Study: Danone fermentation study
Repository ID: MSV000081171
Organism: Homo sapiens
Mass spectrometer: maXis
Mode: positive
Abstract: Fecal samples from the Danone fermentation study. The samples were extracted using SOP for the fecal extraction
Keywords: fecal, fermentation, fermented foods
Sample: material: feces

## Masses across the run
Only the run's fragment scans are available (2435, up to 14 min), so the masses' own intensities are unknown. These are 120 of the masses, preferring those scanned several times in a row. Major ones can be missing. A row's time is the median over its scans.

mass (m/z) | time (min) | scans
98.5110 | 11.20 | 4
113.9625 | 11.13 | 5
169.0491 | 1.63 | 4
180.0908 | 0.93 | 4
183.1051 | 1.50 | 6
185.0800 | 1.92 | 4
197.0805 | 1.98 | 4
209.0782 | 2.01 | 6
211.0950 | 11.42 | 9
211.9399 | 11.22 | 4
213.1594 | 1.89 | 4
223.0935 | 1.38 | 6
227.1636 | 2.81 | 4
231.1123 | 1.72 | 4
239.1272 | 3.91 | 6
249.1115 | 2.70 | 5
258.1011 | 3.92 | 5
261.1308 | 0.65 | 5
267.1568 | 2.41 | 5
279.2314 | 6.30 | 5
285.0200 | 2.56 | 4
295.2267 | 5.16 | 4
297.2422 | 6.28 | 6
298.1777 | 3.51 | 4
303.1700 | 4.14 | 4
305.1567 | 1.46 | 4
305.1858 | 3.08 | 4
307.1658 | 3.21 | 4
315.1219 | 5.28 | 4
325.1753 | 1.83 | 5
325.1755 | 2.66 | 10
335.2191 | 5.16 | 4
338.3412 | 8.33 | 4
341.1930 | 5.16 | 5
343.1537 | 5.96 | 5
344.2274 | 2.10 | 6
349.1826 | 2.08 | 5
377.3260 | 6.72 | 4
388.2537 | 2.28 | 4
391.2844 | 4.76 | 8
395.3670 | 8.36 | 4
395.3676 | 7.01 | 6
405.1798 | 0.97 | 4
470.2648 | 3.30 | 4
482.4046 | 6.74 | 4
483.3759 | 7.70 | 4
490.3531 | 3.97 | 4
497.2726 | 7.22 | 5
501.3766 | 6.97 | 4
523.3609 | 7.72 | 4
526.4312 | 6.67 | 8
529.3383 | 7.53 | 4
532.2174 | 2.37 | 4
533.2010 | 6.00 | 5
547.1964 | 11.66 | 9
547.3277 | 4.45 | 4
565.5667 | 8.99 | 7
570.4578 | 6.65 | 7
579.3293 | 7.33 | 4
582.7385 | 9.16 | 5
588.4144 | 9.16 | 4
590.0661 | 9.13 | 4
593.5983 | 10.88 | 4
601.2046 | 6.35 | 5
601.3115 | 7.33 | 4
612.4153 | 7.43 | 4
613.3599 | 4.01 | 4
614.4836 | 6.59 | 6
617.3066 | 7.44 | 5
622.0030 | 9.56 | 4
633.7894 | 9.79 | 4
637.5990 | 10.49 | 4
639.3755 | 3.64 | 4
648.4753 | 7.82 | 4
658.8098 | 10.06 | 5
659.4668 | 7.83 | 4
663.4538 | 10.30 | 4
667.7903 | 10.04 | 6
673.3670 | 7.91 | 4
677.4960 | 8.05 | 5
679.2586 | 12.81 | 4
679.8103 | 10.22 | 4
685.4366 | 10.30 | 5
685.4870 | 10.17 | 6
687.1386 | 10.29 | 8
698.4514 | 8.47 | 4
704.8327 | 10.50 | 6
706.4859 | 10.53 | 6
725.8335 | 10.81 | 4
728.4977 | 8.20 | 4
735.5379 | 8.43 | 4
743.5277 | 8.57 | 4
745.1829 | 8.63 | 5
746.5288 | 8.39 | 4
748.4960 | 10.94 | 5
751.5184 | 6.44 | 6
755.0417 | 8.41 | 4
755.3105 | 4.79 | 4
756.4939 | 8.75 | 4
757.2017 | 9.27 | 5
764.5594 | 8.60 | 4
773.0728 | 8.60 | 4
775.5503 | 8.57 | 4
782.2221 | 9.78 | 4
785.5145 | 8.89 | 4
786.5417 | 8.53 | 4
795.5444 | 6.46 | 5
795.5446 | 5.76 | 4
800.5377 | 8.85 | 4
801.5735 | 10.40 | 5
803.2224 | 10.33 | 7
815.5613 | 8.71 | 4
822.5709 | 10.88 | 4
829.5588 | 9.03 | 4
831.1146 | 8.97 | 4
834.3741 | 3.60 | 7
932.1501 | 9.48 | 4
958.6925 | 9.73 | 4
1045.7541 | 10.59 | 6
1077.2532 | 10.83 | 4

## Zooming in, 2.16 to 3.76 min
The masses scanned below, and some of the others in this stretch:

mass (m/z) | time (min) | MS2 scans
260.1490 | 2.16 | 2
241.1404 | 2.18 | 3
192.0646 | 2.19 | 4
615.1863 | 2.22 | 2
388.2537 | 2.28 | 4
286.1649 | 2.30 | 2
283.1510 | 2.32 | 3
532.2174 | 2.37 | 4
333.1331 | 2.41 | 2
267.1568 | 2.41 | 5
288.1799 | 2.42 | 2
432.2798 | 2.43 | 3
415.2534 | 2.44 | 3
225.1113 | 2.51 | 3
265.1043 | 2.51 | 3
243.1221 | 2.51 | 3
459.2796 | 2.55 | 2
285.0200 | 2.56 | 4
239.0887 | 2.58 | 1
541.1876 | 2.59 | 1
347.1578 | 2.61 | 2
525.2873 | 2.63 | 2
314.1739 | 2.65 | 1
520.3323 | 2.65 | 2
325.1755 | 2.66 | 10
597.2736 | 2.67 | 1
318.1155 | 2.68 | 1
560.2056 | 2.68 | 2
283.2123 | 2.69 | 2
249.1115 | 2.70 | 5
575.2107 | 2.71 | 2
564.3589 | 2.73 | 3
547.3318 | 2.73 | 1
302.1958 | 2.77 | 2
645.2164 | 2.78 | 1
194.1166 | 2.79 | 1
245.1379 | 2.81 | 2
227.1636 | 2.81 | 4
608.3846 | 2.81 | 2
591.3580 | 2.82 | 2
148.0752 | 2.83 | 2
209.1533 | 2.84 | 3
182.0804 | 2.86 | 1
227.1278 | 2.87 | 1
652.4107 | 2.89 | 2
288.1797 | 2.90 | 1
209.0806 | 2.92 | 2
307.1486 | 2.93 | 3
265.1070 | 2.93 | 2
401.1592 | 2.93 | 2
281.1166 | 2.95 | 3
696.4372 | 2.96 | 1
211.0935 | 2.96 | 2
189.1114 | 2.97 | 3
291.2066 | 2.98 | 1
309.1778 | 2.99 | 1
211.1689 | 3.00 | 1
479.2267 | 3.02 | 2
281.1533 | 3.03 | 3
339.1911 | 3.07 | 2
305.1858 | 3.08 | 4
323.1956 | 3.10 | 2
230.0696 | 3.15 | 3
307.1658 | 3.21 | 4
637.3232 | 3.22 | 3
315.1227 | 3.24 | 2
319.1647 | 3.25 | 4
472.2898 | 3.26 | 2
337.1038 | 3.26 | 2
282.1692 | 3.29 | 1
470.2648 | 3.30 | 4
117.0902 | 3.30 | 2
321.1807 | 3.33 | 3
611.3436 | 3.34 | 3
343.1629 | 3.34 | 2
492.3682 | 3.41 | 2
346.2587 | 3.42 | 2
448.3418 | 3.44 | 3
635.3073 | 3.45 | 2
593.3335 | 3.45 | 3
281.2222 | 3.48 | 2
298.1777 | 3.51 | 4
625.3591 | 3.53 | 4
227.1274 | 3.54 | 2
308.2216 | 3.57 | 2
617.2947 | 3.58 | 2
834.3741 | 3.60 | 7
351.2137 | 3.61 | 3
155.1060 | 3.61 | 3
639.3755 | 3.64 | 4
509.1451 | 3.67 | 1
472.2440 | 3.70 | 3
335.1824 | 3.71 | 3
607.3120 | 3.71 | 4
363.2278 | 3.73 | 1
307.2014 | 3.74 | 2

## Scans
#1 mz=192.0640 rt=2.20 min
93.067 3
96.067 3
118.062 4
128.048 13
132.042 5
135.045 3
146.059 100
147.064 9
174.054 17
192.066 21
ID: Losses from the precursor: CH2O2 + H2O to 128.048. Small ions: 128.048 C9H6N+. No formula scored well. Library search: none.

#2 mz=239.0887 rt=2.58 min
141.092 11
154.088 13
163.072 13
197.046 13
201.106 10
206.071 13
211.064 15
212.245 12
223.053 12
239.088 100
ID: Ion formula probably C10H16NaO5+. Another ion of the same compound would help confirm this.

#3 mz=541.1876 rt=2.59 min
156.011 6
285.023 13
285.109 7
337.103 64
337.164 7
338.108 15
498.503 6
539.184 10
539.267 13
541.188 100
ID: Ion formula probably C23H34NaO13+. Another ion of the same compound would help confirm this.
Fragment ions: 541.188 C23H34NaO13+ precursor; 337.103 C20H17O5+; 285.109 C17H17O4+; 285.023 C11H9O9+

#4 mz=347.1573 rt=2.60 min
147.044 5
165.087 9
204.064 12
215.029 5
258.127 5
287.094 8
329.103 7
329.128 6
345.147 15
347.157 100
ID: Ion formula probably C16H24N2NaO5+. Another ion of the same compound would help confirm this.

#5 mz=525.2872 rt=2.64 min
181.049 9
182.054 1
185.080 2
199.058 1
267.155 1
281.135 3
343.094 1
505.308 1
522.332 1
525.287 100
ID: Likely undecaethylene glycol, OCCOCCOCCOCCOCCOCCOCCOCCOCCOCCOCCO (C22H46O12, [M+Na]+). Likely class: Organooxygen compounds. Another ion of the same compound would help confirm this.
Fragment ions: 525.287 C22H46NaO12+ precursor; 199.058 C9H11O5+; 185.080 C9H13O4+; 181.049 C9H9O4+

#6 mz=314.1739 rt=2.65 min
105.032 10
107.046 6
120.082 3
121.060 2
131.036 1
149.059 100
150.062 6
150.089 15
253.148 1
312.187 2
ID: The ion is C19H24NO3+. This scan alone may not settle the call.
Fragment ions: 149.059 C9H9O2+; 105.032 C7H5O+

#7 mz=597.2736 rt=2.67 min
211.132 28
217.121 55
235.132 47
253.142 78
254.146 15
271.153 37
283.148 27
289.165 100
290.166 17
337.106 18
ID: Likely formula C26H44O15 ([M+H]+, ion C26H45O15+).
Fragment ions: 271.153 C14H23O5+; 253.142 C14H21O4+; 235.132 C14H19O3+; 217.121 C14H17O2+; 211.132 C12H19O3+

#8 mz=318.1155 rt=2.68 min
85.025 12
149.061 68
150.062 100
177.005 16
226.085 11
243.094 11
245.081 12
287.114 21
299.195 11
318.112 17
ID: No formula scored well. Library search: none.

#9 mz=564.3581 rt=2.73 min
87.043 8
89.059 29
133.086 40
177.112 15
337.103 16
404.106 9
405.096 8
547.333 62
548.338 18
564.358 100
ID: Small ions: 133.086 C6H13O3+, 89.059 C4H9O2+, 87.043 C4H7O2+. No formula scored well. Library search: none.

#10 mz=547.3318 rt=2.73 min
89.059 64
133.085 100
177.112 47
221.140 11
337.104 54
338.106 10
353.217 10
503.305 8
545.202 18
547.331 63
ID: Tentatively dodecaethylene glycol, OCCOCCOCCOCCOCCOCCOCCOCCOCCOCCOCCOCCO (C24H50O13, [M+H]+).
Fragment ions: 547.331 C24H51O13+ precursor; 133.085 C6H13O3+; 89.059 C4H9O2+
Chance of each structure for C24H50O13 [M+H]+: dodecaethylene glycol, OCCOCCOCCOCCOCCOCCOCCOCCOCCOCCOCCOCCO: 58%; other: 42%

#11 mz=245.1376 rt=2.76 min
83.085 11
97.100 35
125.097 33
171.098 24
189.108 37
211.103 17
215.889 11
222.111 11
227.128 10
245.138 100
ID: Losses from the precursor: C6H10O5 to 83.085. Small ions: 97.100 C7H13+, 83.085 C6H11+. No formula scored well. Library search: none.

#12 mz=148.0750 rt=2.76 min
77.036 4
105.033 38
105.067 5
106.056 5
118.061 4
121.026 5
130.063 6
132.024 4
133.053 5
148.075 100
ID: Likely formula C9H9NO ([M+H]+, ion C9H10NO+).
Fragment ions: 148.075 C9H10NO+ precursor; 130.063 C9H8N+ (loss of H2O); 105.033 C7H5O+ (loss of C2H5N)
Chance of each structure for C9H9NO [M+H]+: 2-phenyl-4,5-dihydro-1,3-oxazole, c1ccc(C2=NCCO2)cc1: 9%; 3-methylidene-3a,4-dihydroisoindol-1-one, C=C1NC(=O)C2=CC=CCC12: 3%; other: 88%

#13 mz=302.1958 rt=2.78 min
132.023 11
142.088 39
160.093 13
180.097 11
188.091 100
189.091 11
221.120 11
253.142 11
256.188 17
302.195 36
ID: Ion formula probably C15H28NO5+.
Fragment ions: 302.195 C15H28NO5+ precursor; 256.188 C14H26NO3+ (loss of CH2O2); 253.142 C14H21O4+; 188.091 C8H14NO4+

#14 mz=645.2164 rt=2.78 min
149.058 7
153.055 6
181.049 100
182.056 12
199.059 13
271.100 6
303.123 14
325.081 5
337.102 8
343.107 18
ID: Likely formula C32H36O14 ([M+H]+, ion C32H37O14+). This scan alone may not settle the call.
Fragment ions: 271.100 C9H19O9+; 199.059 C9H11O5+; 182.056 C9H10O4+•; 181.049 C9H9O4+; 149.058 C9H9O2+

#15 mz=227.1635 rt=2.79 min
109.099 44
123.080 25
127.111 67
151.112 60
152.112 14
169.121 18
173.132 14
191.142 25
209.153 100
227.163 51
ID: Likely formula C13H22O3 ([M+H]+, ion C13H23O3+).
Fragment ions: 227.163 C13H23O3+ precursor; 209.153 C13H21O2+ (loss of H2O); 191.142 C13H19O+ (loss of 2 H2O); 169.121 C10H17O2+ (loss of C3H6O); 127.111 C8H15O+; 123.080 C8H11O+; 109.099 C8H13+
Chance of each structure for C13H22O3 [M+H]+: 6,6-dimethyl-2,5,10-undecanetrione, CC(=O)CCCC(C)(C)C(=O)CCC(C)=O: 19%; other: 81%

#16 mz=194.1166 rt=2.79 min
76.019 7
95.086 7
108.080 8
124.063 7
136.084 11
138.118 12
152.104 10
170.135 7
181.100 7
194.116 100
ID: The ion is C11H16NO2+. This scan alone may not settle the call.

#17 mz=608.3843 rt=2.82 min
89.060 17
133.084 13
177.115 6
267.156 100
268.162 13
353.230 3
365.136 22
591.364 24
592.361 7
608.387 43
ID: Tentatively HO-PEG13-OH, OCCOCCOCCOCCOCCOCCOCCOCCOCCOCCOCCOCCOCCO (C26H54O14, [M+NH4]+).
Fragment ions: 608.387 C26H58NO14+ precursor; 267.156 C15H23O4+; 133.084 C6H13O3+; 89.060 C4H9O2+
Chance of each structure for C26H54O14 [M+NH4]+: HO-PEG13-OH, OCCOCCOCCOCCOCCOCCOCCOCCOCCOCCOCCOCCOCCO: 66%; other: 34%

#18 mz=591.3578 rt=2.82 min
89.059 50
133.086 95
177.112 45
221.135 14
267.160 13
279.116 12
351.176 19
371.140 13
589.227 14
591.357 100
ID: Comes out with scan 17, and the two masses fit one molecule, C26H54O14, as [M+NH4]+ there and [M+H]+ here. Likely HO-PEG13-OH, OCCOCCOCCOCCOCCOCCOCCOCCOCCOCCOCCOCCOCCO (C26H54O14, [M+H]+).

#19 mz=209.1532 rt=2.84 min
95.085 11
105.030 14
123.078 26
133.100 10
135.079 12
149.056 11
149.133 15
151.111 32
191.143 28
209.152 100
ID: Elutes with scan 15, and the two masses fit one molecule, C13H22O3, as [M+H]+ there and [M+H-H2O]+ here. So this ion is probably C13H21O2+.

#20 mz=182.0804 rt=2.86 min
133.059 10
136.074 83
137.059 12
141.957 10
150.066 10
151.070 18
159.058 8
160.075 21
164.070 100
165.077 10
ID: Likely formula C9H11NO3 ([M+H]+, ion C9H12NO3+).
Fragment ions: 165.077 C9H11NO2+•; 164.070 C9H10NO2+ (loss of H2O); 137.059 C8H9O2+ (loss of CH3NO); 136.074 C8H10NO+ (loss of CH2O2)

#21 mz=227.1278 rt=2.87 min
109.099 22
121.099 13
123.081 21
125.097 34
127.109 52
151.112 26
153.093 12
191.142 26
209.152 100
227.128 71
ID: No formula scored well. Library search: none.

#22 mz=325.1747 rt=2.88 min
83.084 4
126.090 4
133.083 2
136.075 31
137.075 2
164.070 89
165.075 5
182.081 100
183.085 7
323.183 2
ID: Ion formula probably C16H25N2O5+. This spectrum alone may not be enough to confirm it.
Fragment ions: 164.070 C9H10NO2+; 136.075 C8H10NO+; 126.090 C7H12NO+

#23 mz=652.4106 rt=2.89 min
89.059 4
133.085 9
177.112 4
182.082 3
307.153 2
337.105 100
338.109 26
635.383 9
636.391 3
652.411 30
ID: Ion formula probably C28H62NO15+. This scan alone may not settle the call.

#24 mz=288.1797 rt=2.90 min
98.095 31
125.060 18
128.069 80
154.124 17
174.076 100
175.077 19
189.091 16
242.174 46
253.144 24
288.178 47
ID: Likely formula C14H25NO5 ([M+H]+, ion C14H26NO5+).
Fragment ions: 288.178 C14H26NO5+ precursor; 242.174 C13H24NO3+ (loss of CH2O2); 174.076 C7H12NO4+; 128.069 C6H10NO2+; 125.060 C7H9O2+; 98.095 C6H12N+

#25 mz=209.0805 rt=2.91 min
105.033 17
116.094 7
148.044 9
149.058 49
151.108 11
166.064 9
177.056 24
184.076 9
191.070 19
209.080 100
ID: The ion is C11H13O4+.

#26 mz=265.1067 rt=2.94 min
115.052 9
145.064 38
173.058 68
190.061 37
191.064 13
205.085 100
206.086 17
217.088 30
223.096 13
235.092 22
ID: The ion is C14H17O5+. This scan alone may not settle the call.
Fragment ions: 223.096 C12H15O4+ (loss of C2H2O); 205.085 C12H13O3+ (loss of C2H4O2); 190.061 C11H10O3+•; 173.058 C11H9O2+ (loss of C3H8O3); 145.064 C10H9O+

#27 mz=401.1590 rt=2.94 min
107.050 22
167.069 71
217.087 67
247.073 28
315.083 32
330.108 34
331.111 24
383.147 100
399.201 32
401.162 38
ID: The ion is C22H25O7+.

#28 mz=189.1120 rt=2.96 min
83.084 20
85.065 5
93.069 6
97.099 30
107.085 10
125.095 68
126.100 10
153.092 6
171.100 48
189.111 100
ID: Likely formula C9H16O4 ([M+H]+, ion C9H17O4+). This scan alone may not settle the call.
Fragment ions: 189.111 C9H17O4+ precursor; 171.100 C9H15O3+ (loss of H2O); 125.095 C8H13O+ (loss of CH2O2 + H2O); 107.085 C8H11+; 93.069 C7H9+; 83.084 C6H11+
Chance of each structure for C9H16O4 [M+H]+: Azelaic acid, O=C(O)CCCCCCCC(=O)O: 46%; 3-ethylheptanedioic acid, CCC(CCCC(=O)O)CC(=O)O: 3%; 3,4-dimethylheptanedioic acid, CC(CCC(=O)O)C(C)CC(=O)O: 3%; other: 48%

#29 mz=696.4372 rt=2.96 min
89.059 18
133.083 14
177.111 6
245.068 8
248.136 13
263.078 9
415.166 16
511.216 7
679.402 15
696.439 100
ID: Small ions: 89.059 C4H9O2+. No formula scored well. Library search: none.

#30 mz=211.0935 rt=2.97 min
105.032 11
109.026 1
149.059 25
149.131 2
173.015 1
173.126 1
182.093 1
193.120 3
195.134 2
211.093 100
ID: Elutes with scan 28, and together they fit one molecule, C9H16O4, as [M+H]+ there and [M+Na]+ here. That would make the ion C9H16NaO4+.

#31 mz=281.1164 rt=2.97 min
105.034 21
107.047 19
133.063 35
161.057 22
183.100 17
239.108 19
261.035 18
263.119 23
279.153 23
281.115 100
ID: Ion formula probably C18H17O3+.

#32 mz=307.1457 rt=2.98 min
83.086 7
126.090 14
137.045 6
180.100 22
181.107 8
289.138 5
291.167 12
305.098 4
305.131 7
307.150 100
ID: Small ions: 126.090 C7H12NO+, 83.086 C6H11+. No formula scored well. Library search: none.

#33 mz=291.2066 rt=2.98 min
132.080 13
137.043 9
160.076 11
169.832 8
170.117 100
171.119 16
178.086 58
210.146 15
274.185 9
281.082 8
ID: Ion formula probably C17H27N2O2+.
Fragment ions: 170.117 C9H16NO2+; 132.080 C9H10N+
Chance of each structure for C17H26N2O2 [M+H]+: CN(CCC1CNCCC1CC(=O)O)Cc1ccccc1: 21%; other: 79%

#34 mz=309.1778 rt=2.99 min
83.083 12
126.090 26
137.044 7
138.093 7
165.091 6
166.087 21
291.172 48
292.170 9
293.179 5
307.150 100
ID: Small ions: 126.090 C7H12NO+. No formula scored well. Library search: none.

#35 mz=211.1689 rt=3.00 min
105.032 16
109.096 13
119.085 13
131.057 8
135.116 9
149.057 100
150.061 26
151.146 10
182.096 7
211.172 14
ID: Ion formula probably C13H23O2+. Much of the strong signal is not assigned to this ion.

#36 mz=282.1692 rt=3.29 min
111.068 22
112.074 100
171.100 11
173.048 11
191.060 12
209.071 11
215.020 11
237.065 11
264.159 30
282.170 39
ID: Likely formula C15H23NO4 ([M+H]+, ion C15H24NO4+).

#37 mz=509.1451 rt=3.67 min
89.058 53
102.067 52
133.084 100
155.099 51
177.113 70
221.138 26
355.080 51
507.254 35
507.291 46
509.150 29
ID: Small ions: 89.058 C4H9O2+. No formula scored well. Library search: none.

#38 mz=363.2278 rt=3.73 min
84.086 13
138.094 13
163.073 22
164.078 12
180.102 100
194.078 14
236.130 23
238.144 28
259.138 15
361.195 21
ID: Ion formula probably C20H31N2O4+.

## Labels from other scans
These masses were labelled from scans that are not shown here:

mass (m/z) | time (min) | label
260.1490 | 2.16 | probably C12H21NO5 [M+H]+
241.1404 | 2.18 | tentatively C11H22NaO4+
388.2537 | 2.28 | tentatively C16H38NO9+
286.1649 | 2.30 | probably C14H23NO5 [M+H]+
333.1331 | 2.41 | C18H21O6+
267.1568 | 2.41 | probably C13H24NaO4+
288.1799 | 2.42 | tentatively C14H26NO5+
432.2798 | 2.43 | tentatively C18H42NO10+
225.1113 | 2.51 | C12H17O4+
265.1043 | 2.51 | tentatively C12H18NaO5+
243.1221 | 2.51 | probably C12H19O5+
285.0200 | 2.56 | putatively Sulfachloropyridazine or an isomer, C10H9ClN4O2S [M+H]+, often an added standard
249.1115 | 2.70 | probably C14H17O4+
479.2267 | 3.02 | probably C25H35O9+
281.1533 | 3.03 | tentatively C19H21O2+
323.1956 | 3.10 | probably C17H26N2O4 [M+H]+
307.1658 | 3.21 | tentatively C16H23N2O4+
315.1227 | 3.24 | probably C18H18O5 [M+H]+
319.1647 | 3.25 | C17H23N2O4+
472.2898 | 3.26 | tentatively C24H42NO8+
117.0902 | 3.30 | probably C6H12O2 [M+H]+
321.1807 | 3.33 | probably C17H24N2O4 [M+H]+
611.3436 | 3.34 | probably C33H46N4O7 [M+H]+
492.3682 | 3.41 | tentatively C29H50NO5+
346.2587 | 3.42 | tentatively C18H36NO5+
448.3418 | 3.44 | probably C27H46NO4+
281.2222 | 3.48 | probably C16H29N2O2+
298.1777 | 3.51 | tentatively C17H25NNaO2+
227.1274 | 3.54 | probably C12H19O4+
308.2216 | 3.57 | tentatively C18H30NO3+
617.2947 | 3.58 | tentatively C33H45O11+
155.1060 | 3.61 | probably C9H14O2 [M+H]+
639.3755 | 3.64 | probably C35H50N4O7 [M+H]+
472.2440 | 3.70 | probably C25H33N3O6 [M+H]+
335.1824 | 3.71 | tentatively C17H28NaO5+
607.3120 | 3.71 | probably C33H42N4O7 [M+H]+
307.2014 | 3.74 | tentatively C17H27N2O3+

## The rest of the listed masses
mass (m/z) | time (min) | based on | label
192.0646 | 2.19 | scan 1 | unassigned
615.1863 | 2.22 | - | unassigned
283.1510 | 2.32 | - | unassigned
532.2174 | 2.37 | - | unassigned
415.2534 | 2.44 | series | likely an ethoxylated polymer, in a series 44.026 Da apart in neutral mass
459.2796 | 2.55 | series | likely an ethoxylated polymer, in a series 44.026 Da apart in neutral mass
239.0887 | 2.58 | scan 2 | tentatively C10H16NaO5+
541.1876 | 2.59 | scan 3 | tentatively C23H34NaO13+
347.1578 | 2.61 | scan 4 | tentatively C16H24N2NaO5+
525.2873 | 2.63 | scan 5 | likely undecaethylene glycol, C22H46O12 [M+Na]+, usually a lab contaminant
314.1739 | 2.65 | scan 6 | probably C19H24NO3+
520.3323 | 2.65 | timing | probably [M+NH4]+ of the molecule that gives 525.2873 (likely undecaethylene glycol), usually a lab contaminant
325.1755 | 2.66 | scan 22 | tentatively C16H25N2O5+
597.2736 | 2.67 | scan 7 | probably C26H44O15 [M+H]+
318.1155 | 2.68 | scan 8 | unassigned
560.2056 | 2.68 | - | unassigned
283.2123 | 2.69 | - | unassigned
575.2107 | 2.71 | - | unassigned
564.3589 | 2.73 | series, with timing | probably [M+NH4]+ of the molecule that gives 547.3318 (tentatively dodecaethylene glycol), usually a lab contaminant
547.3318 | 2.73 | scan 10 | tentatively dodecaethylene glycol, C24H50O13 [M+H]+, usually a lab contaminant
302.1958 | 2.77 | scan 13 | tentatively C15H28NO5+
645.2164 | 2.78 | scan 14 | probably C32H36O14 [M+H]+
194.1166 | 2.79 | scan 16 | probably C11H16NO2+
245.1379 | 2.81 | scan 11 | unassigned
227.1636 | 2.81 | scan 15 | probably C13H22O3 [M+H]+
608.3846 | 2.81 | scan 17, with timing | probably [M+NH4]+ of the molecule that gives 591.3580 (likely HO-PEG13-OH), usually a lab contaminant
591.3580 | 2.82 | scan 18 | likely HO-PEG13-OH, C26H54O14 [M+H]+, usually a lab contaminant
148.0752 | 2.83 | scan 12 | probably C9H9NO [M+H]+
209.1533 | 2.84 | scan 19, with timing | probably [M+H-H2O]+ of the molecule that gives 227.1636 (C13H22O3)
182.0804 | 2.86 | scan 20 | probably C9H11NO3 [M+H]+
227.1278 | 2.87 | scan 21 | unassigned
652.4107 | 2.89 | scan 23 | tentatively C28H62NO15+, in a PEG-type series, so probably a contaminant
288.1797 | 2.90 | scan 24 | probably C14H25NO5 [M+H]+
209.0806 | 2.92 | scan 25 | probably C11H13O4+
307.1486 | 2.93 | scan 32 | unassigned
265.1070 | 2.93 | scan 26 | probably C14H17O5+
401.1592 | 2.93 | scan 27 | probably C22H25O7+
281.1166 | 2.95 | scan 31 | tentatively C18H17O3+
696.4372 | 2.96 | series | likely an ethoxylated polymer, in a series 44.026 Da apart in neutral mass
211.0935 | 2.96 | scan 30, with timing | probably [M+Na]+ of the molecule that gives 189.1114 (C9H16O4)
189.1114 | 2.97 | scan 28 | probably C9H16O4 [M+H]+
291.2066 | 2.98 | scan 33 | tentatively C17H27N2O2+
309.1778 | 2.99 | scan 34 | unassigned
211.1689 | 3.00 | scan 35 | tentatively C13H23O2+ (the spectrum may be mixed)
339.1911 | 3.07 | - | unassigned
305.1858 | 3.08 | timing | probably [M+H-H2O]+ of the molecule that gives 323.1956 (C17H26N2O4)
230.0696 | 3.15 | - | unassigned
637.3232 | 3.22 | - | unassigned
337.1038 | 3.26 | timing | probably [M+Na]+ of the molecule that gives 315.1227 (C18H18O5)
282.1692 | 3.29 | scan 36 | probably C15H23NO4 [M+H]+
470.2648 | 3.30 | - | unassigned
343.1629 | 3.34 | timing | probably [M+Na]+ of the molecule that gives 321.1807 (C17H24N2O4)
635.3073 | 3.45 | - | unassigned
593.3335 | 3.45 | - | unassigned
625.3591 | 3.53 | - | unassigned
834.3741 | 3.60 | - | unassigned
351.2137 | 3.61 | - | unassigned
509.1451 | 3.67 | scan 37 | unassigned
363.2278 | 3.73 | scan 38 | tentatively C20H31N2O4+

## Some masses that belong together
- At 2.63 min, 2 masses probably come from one molecule, likely undecaethylene glycol (C22H46O12), usually a lab contaminant: 525.2873 [M+Na]+ and 520.3323 [M+NH4]+.
- At 2.73 min, 2 masses probably come from one molecule, tentatively dodecaethylene glycol (C24H50O13), usually a lab contaminant: 547.3318 [M+H]+ and 564.3589 [M+NH4]+.
- At 2.81 min, 2 masses probably come from one molecule, C13H22O3: 227.1636 [M+H]+ and 209.1533 [M+H-H2O]+.
- At 2.82 min, 2 masses probably come from one molecule, likely HO-PEG13-OH (C26H54O14), usually a lab contaminant: 591.3580 [M+H]+ and 608.3846 [M+NH4]+.
- At 2.97 min, 2 masses probably come from one molecule, C9H16O4: 189.1114 [M+H]+ and 211.0935 [M+Na]+.
- At 3.10 min, 2 masses probably come from one molecule, C17H26N2O4: 323.1956 [M+H]+ and 305.1858 [M+H-H2O]+.
- At 3.24 min, 2 masses probably come from one molecule, C18H18O5: 315.1227 [M+H]+ and 337.1038 [M+Na]+.
- At 3.33 min, 2 masses probably come from one molecule, C17H24N2O4: 321.1807 [M+H]+ and 343.1629 [M+Na]+.